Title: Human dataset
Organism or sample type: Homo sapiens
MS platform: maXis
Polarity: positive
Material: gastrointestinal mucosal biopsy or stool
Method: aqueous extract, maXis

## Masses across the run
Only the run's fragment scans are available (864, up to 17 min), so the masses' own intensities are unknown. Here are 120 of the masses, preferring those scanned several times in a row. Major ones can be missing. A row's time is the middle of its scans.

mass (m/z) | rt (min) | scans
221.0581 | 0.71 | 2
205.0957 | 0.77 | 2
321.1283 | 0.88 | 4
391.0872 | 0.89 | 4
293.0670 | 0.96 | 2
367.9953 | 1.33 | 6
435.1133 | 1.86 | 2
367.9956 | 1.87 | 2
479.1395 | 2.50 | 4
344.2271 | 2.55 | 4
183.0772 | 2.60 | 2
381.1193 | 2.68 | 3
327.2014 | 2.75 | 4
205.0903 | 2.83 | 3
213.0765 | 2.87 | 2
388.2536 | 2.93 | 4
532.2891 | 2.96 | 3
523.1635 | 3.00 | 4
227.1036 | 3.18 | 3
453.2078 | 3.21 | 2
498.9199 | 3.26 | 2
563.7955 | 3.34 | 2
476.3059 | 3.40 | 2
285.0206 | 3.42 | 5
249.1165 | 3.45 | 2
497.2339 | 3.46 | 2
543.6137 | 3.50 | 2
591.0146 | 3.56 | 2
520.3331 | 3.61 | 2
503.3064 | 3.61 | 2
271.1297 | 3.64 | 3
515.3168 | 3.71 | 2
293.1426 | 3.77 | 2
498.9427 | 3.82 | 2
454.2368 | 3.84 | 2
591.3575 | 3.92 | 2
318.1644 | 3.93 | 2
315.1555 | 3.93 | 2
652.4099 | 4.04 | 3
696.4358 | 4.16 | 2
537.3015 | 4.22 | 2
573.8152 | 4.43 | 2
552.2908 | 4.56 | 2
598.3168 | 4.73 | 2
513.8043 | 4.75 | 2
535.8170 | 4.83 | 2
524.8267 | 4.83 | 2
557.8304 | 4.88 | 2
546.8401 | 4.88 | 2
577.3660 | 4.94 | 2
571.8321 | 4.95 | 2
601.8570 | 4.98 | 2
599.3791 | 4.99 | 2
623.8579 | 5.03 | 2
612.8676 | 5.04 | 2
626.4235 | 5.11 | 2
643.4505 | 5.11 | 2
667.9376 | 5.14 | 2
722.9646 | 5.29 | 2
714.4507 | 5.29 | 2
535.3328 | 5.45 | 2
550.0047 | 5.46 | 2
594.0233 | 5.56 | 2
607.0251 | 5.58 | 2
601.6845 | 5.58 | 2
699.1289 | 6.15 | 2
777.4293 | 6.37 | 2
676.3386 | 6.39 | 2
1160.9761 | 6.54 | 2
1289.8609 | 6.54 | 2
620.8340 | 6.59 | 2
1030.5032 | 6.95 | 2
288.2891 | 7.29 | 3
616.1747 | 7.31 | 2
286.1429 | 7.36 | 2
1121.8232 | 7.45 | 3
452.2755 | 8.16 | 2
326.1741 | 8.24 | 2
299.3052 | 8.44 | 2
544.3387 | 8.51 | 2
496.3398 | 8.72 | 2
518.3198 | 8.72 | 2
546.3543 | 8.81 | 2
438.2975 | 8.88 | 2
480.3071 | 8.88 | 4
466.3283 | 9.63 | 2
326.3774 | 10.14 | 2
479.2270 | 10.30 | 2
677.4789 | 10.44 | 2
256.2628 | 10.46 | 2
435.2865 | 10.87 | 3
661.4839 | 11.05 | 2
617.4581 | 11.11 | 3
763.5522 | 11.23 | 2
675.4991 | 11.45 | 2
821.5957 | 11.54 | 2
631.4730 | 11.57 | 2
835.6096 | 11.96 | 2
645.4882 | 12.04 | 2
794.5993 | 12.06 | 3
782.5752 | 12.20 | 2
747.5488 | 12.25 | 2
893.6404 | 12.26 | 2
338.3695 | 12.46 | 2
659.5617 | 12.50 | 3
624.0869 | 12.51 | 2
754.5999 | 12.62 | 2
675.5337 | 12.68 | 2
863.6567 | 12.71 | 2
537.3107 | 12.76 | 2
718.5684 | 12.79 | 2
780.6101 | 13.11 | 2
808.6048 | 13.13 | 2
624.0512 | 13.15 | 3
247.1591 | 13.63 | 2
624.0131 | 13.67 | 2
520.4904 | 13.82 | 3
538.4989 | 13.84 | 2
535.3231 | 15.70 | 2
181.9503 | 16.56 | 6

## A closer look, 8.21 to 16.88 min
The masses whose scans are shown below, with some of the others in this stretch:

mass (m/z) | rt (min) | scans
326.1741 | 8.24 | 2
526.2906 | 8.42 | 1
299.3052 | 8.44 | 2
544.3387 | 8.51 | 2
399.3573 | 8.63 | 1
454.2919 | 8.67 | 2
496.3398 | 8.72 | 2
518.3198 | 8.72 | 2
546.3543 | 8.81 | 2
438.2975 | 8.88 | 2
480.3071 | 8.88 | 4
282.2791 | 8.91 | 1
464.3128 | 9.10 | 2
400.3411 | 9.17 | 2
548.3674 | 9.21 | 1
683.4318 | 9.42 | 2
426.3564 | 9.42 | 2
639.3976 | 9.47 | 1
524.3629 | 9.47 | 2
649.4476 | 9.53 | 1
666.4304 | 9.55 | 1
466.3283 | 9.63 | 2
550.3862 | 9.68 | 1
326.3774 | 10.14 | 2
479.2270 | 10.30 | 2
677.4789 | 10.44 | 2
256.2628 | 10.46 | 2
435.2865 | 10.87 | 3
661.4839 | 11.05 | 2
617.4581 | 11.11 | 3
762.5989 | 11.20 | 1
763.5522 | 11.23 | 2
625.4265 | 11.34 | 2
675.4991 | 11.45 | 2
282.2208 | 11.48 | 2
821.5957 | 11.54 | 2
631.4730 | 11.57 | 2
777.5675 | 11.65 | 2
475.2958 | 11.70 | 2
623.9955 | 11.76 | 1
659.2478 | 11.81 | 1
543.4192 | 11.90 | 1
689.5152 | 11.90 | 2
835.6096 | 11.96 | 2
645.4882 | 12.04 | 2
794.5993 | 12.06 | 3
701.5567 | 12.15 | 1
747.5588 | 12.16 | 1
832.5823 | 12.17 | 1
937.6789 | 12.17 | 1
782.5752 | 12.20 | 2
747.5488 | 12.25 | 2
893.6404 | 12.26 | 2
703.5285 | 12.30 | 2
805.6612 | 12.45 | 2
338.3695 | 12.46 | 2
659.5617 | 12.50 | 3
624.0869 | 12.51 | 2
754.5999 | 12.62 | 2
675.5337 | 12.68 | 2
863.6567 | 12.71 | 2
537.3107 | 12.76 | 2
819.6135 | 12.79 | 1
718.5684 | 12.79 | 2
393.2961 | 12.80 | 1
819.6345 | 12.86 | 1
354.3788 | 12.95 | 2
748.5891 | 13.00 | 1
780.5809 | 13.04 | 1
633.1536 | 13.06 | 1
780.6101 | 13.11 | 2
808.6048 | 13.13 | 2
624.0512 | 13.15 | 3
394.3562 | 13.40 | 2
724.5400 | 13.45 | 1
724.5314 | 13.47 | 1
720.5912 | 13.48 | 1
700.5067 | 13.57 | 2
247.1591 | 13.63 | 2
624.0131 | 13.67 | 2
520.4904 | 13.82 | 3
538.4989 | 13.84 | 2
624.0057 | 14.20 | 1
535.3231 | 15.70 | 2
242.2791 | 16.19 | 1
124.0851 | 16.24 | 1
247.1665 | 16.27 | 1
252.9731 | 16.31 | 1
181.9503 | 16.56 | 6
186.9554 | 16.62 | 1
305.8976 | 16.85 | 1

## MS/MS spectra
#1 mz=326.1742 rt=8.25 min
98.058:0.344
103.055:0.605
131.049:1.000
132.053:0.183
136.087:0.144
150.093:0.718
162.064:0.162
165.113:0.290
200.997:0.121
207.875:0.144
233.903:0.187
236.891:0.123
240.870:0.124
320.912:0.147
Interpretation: Ion C20H24NO3+, likely [M+H]+ of C20H23NO3; structure open.

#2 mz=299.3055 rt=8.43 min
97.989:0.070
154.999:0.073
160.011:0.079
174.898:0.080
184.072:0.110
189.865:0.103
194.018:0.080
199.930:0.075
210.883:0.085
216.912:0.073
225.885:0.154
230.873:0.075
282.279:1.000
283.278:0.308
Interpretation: Best ion formula, uncertain: C18H39N2O+.
Annotated peaks: 282.279 = C18H36NO+
Structure candidates for C18H38N2O [M+H]+, most likely first: N-(2-aminoethyl)hexadecanamide, CCCCCCCCCCCCCCCC(=O)NCCN: 8%; N-(4-aminobutyl)tetradecanamide, CCCCCCCCCCCCCC(=O)NCCCCN: 5%; other: 87%

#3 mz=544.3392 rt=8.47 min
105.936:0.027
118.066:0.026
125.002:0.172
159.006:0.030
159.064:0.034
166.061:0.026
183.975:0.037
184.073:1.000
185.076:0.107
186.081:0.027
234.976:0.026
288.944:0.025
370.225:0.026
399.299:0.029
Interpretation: Probably LPC 20:4, C28H50NO7P, as [M+H]+.
Annotated peaks: 184.073 = C5H15NO4P+

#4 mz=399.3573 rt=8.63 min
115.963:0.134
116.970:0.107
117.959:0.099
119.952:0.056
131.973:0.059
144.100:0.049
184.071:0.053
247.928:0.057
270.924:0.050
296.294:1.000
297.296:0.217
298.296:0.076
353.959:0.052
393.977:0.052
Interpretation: Ion C23H47N2O3+, likely [M+H]+ of C23H46N2O3; structure open. Likely class: Carboxylic acids and derivatives.
Annotated peaks: 144.100 = C7H14NO2+; 296.294 = C19H38NO+
Structure candidates for C23H46N2O3 [M+H]+, most likely first: pendecamaine, CCCCCCCCCCCCCCCC(=O)NCCC[N+](C)(C)CC(=O)[O-]: 47%; other: 53%

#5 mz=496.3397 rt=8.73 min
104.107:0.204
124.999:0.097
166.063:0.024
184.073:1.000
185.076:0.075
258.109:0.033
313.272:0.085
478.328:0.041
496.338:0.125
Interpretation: lysophosphatidylcholine; LPC 16:0; C24H50NO7P; [M+H]+. Branching and the place of the chain on the backbone are not determined.
Annotated peaks: 104.107 = C5H14NO+; 124.999 = C2H6O4P+; 184.073 = C5H15NO4P+; 313.272 = C19H37O3+; 478.328 = C24H49NO6P+; 496.338 = C24H51NO7P+ (precursor)

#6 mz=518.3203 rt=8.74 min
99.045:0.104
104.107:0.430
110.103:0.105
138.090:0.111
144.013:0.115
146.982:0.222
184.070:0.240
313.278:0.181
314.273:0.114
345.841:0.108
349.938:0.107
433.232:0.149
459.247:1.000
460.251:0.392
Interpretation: Comes out with scan 5, and together they fit one molecule, C24H50NO7P, as [M+H]+ there and [M+Na]+ here. Tentatively the lipid LPC 16:0 (C24H50NO7P, [M+Na]+).
Annotated peaks: 99.045 = C5H7O2+; 104.107 = C5H14NO+; 146.982 = C2H5NaO4P+; 433.232 = C19H39NaO7P+; 459.247 = C21H41NaO7P+

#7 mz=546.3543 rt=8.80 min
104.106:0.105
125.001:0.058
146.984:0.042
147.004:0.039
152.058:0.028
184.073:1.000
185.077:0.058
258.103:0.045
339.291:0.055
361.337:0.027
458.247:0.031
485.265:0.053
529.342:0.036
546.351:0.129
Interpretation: Ion C28H53NO7P+, likely [M+H]+ of C28H52NO7P; structure open.
Annotated peaks: 104.106 = C5H14NO+; 125.001 = C2H6O4P+; 146.984 = C4H4O4P+; 184.073 = C5H15NO4P+; 339.291 = C21H39O3+; 546.351 = C28H53NO7P+ (precursor)

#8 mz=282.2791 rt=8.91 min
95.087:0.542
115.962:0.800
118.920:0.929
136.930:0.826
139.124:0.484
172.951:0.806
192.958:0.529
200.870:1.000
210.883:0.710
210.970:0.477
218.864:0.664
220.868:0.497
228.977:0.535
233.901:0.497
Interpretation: Best ion formula, uncertain: C18H36NO+. Much of the strong signal is not assigned to this ion.

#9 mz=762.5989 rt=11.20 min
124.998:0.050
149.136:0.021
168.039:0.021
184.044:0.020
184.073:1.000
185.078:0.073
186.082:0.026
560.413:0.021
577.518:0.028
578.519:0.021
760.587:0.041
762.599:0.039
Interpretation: phosphatidylcholine; PC 34:0; C42H84NO8P; [M+H]+.
Annotated peaks: 124.998 = C2H6O4P+; 184.073 = C5H15NO4P+; 762.599 = C42H85NO8P+ (precursor)

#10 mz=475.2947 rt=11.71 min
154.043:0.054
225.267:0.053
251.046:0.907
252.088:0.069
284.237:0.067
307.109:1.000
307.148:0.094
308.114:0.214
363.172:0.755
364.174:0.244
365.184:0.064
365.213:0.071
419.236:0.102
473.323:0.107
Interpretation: Ion C28H44O4P+, likely [M+H]+ of C28H43O4P; structure open.
Annotated peaks: 251.046 = C12H12O4P+; 307.109 = C16H20O4P+; 363.172 = C20H28O4P+; 365.184 = C20H30O4P+; 419.236 = C24H36O4P+
Structure candidates for C28H43O4P [M+H]+, most likely first: bis(2,4-ditert-butylphenyl) hydrogen phosphate, CC(C)(C)c1ccc(OP(=O)(O)Oc2ccc(C(C)(C)C)cc2C(C)(C)C)c(C(C)(C)C)c1: 39%; other: 61%

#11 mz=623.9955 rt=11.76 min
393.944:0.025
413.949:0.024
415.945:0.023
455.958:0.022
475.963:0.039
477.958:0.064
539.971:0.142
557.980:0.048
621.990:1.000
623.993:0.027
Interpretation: Reads as inorganic or metal-containing ion.

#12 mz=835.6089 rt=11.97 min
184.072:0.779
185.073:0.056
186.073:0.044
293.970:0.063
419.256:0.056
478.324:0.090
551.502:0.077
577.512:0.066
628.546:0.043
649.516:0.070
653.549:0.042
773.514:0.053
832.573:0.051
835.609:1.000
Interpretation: Tentatively the lipid PC 40:6 (C48H84NO8P, [M+H]+). The selected precursor is its M+1 isotope peak.

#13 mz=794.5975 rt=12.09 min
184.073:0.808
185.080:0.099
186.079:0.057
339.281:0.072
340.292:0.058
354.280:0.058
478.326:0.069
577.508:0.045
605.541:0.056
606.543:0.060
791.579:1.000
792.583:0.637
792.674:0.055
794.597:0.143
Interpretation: The ion is C46H85NO7P+. This scan alone may not settle the call.

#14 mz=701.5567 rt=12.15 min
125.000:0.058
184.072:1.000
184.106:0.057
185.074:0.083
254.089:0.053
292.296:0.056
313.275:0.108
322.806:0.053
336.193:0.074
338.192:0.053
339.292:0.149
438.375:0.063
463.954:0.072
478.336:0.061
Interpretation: Lipid: SM 34:2;O2 (C39H77N2O6P, [M+H]+).
Annotated peaks: 125.000 = C2H6O4P+; 184.072 = C5H15NO4P+

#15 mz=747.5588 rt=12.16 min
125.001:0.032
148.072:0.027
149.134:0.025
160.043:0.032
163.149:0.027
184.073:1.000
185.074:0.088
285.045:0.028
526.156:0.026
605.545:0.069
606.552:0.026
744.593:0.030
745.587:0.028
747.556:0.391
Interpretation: Best ion formula, uncertain: C40H80N2O8P+. This scan alone may not settle the call.
Annotated peaks: 184.073 = C5H15NO4P+; 747.556 = C40H80N2O8P+ (precursor)

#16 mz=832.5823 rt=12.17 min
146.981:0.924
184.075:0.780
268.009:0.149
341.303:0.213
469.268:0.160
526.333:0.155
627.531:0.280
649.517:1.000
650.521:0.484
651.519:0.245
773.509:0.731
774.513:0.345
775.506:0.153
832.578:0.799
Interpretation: Best ion formula, uncertain: C46H84NNaO8P+. Likely class: Glycerophospholipids.
Annotated peaks: 146.981 = C2H5NaO4P+; 184.075 = C12H10NO+; 341.303 = C21H41O3+; 773.509 = C43H75NaO8P+; 832.578 = C46H84NNaO8P+ (precursor)

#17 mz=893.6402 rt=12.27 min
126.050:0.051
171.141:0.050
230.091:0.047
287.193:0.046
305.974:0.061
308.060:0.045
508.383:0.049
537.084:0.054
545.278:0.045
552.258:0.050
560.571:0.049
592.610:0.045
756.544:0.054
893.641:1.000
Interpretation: Best ion formula, uncertain: C50H95KO8P+. Another ion of the same compound would help confirm this.

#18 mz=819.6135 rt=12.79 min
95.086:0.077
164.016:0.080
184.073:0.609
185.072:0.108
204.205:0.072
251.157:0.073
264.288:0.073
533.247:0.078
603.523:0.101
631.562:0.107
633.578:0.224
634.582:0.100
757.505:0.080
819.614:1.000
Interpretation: Tentatively the lipid PC 36:2;O (C44H84NO9P, [M+NH4]+). This scan alone may not settle the call.
Annotated peaks: 95.086 = C7H11+; 184.073 = C5H15NO4P+; 251.157 = C10H23N2O5+; 819.614 = C44H88N2O9P+ (precursor)

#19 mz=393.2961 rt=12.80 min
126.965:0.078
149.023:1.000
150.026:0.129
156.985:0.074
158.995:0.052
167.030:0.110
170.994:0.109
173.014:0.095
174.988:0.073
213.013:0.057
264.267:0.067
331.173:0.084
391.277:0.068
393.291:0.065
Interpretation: Best ion formula, uncertain: C22H42NaO4+. This scan alone may not settle the call.

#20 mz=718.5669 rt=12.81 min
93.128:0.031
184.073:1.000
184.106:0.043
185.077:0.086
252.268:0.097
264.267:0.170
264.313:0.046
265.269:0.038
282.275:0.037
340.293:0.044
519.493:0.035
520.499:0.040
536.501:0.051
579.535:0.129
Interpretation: Probably PC O-32:1, C40H80NO7P, as [M+H]+. This scan alone may not settle the call.
Annotated peaks: 184.073 = C5H15NO4P+; 252.268 = C17H34N+; 264.267 = C18H34N+; 536.501 = C34H66NO3+; 579.535 = C37H71O4+

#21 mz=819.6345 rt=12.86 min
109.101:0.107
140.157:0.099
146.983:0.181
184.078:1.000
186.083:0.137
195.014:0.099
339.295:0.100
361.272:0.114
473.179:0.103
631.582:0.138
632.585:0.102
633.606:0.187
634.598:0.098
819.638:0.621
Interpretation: Best ion formula, uncertain: C48H88N2O6P+.

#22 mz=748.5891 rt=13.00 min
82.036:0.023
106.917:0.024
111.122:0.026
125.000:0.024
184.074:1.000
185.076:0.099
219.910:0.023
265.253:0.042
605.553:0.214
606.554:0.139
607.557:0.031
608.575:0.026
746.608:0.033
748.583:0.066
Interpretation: [M+H]+ of PC 33:0, C41H82NO8P.
Annotated peaks: 265.253 = C18H33O+; 605.553 = C39H73O4+; 606.554 = C35H77NO4P+; 748.583 = C41H83NO8P+ (precursor)

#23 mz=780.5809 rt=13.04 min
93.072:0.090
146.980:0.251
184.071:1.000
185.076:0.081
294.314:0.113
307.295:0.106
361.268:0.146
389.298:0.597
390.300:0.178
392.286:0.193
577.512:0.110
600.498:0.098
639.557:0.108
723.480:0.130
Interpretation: Best ion formula, uncertain: C45H83NO7P+. This scan alone may not settle the call.

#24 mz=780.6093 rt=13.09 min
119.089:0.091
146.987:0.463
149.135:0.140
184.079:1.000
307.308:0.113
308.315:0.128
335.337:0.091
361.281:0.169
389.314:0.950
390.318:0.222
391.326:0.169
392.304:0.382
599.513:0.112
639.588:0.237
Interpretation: Mass differences fit C2H8NO4P to 639.588.

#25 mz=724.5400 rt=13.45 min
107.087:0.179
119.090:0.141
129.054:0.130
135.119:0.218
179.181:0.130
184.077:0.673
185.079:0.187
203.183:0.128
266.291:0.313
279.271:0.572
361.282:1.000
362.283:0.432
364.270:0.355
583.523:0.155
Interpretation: Mass differences fit C2H8NO4P to 583.523.

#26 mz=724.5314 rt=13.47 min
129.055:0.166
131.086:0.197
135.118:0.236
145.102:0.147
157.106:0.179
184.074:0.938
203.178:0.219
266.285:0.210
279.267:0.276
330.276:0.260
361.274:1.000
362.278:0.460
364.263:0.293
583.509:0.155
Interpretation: Best ion formula, uncertain: C41H75NO7P+. Likely class: Glycerophospholipids. This scan alone may not settle the call.
Annotated peaks: 129.055 = C6H9O3+; 131.086 = C10H11+; 203.178 = C15H23+; 266.285 = C18H36N+; 279.267 = C19H35O+; 330.276 = C22H36NO+; 361.274 = C23H37O3+; 583.509 = C39H67O3+

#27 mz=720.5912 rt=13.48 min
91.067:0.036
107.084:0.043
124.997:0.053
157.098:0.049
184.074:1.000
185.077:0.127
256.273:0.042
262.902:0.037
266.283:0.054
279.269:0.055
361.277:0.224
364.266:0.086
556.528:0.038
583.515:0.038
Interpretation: Lipid: PC O-32:0 (C40H82NO7P, [M+H]+).
Annotated peaks: 107.084 = C8H11+; 266.283 = C18H36N+; 279.269 = C19H35O+

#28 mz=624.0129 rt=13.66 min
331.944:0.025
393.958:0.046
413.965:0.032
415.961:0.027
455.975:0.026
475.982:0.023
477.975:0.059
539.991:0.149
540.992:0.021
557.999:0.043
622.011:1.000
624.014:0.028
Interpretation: Reads as inorganic or metal-containing ion.

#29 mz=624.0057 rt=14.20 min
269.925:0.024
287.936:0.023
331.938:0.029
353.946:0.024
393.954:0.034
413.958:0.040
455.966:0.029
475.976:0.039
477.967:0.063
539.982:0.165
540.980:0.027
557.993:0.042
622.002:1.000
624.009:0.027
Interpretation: Reads as inorganic or metal-containing ion.

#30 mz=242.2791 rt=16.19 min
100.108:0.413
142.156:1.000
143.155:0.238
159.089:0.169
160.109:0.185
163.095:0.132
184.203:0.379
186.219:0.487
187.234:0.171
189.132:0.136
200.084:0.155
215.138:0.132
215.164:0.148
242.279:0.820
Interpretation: No confident match or formula.

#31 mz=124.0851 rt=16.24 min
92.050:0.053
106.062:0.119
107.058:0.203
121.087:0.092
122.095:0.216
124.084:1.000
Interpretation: Best ion formula, uncertain: C4H11N3Na+. This scan alone may not settle the call.

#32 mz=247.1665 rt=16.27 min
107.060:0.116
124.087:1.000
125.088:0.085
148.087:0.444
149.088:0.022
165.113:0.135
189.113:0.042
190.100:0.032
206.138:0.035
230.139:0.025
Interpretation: Best ion formula, uncertain: C12H19N6+.
Annotated peaks: 107.060 = C6H7N2+; 124.087 = C6H10N3+; 148.087 = C8H10N3+; 165.113 = C8H13N4+; 189.113 = C10H13N4+

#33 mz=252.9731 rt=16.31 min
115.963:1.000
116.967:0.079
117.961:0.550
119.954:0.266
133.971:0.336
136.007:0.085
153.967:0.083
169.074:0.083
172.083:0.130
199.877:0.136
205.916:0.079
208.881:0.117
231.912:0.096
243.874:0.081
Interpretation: Reads as inorganic or metal-containing ion. This scan alone may not settle the call.

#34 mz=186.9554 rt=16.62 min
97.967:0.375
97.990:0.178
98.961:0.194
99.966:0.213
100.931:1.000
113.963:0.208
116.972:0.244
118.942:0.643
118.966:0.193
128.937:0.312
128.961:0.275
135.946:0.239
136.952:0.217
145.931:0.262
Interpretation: Reads as inorganic or metal-containing ion. This scan alone may not settle the call.

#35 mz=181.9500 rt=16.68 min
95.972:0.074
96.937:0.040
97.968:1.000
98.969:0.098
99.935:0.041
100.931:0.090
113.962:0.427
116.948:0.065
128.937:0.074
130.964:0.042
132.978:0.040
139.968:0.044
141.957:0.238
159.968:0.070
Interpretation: Reads as inorganic or metal-containing ion.

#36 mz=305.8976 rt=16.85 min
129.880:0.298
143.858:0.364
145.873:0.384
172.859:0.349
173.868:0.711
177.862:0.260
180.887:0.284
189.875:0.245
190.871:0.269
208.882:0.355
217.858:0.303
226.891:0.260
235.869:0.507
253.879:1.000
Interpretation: Reads as inorganic or metal-containing ion. This scan alone may not settle the call.

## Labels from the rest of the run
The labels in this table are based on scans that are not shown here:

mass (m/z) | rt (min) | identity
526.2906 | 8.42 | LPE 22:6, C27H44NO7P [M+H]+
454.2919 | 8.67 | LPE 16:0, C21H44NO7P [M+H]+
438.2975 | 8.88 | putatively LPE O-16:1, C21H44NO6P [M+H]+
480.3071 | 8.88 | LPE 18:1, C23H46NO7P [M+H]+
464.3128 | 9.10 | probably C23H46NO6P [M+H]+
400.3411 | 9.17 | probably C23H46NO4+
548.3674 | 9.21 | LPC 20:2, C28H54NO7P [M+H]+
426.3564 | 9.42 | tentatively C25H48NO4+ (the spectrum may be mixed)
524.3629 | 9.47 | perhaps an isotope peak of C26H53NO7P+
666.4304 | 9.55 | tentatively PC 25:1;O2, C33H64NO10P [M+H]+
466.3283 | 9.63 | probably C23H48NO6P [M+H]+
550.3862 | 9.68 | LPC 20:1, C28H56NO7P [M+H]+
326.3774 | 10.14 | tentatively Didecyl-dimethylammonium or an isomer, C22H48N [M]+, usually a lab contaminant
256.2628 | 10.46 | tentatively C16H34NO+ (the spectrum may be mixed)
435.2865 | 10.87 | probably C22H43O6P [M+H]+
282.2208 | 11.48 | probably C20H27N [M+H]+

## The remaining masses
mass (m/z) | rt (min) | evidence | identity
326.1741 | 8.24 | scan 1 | probably C20H23NO3 [M+H]+
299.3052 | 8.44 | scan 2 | tentatively C18H39N2O+
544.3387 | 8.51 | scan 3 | likely LPC 20:4, C28H50NO7P [M+H]+
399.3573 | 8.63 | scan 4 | probably C23H46N2O3 [M+H]+
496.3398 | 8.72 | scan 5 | LPC 16:0, C24H50NO7P [M+H]+
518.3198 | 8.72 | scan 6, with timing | probably [M+Na]+ of the molecule that gives 496.3398 (LPC 16:0)
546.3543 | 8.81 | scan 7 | probably C28H52NO7P [M+H]+
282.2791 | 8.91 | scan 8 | tentatively C18H36NO+ (the spectrum may be mixed)
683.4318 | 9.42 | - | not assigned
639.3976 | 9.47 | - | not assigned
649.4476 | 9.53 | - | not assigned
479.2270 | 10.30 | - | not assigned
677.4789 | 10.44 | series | probably an ethoxylated polymer, in a series 44.026 Da apart in neutral mass
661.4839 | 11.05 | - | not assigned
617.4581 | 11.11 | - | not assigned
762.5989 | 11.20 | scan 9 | PC 34:0, C42H84NO8P [M+H]+
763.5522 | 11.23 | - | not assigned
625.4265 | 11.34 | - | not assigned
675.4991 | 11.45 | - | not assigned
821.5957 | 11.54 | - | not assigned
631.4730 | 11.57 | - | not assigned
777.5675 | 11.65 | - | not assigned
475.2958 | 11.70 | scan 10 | probably C28H43O4P [M+H]+
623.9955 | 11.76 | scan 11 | probably an inorganic or metal-containing ion
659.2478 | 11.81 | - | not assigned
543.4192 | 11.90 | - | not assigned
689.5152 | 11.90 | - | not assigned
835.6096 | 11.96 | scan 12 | perhaps an isotope peak of C48H85NO8P+
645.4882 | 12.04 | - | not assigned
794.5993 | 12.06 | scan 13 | probably C46H85NO7P+
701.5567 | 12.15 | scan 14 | SM 34:2;O2, C39H77N2O6P [M+H]+
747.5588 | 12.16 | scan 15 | tentatively C40H80N2O8P+
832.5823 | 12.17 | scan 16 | tentatively C46H84NNaO8P+
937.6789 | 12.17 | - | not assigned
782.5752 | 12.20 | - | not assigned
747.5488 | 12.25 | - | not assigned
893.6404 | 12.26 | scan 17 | tentatively C50H95KO8P+
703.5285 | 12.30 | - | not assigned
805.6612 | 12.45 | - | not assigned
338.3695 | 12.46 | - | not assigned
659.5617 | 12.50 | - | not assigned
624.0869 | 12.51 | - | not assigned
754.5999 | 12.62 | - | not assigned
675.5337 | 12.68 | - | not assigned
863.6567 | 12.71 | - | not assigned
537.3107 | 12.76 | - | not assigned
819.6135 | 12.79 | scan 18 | tentatively PC 36:2;O, C44H84NO9P [M+NH4]+
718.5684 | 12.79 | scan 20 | likely PC O-32:1, C40H80NO7P [M+H]+
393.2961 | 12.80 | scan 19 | tentatively C22H42NaO4+
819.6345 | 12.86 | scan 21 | tentatively C48H88N2O6P+
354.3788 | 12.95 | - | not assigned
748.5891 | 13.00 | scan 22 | PC 33:0, C41H82NO8P [M+H]+
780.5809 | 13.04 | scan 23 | tentatively C45H83NO7P+
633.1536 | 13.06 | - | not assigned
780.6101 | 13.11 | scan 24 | not assigned
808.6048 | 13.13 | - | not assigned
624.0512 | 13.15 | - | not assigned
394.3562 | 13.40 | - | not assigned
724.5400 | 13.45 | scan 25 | not assigned
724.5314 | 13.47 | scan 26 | tentatively C41H75NO7P+
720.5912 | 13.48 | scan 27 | PC O-32:0, C40H82NO7P [M+H]+
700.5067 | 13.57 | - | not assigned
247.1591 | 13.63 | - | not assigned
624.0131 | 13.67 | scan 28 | probably an inorganic or metal-containing ion
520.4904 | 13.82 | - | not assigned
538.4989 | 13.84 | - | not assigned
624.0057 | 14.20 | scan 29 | probably an inorganic or metal-containing ion
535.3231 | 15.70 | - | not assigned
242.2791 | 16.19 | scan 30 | not assigned
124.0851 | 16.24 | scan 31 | tentatively C4H11N3Na+
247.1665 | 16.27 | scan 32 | tentatively C12H19N6+
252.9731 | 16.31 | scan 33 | probably an inorganic or metal-containing ion
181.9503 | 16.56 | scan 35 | probably an inorganic or metal-containing ion
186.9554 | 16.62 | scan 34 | probably an inorganic or metal-containing ion
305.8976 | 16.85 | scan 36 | probably an inorganic or metal-containing ion

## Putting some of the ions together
- At 8.72 min, 2 masses probably come from one molecule, LPC 16:0 (C24H50NO7P): 496.3398 [M+H]+ and 518.3198 [M+Na]+.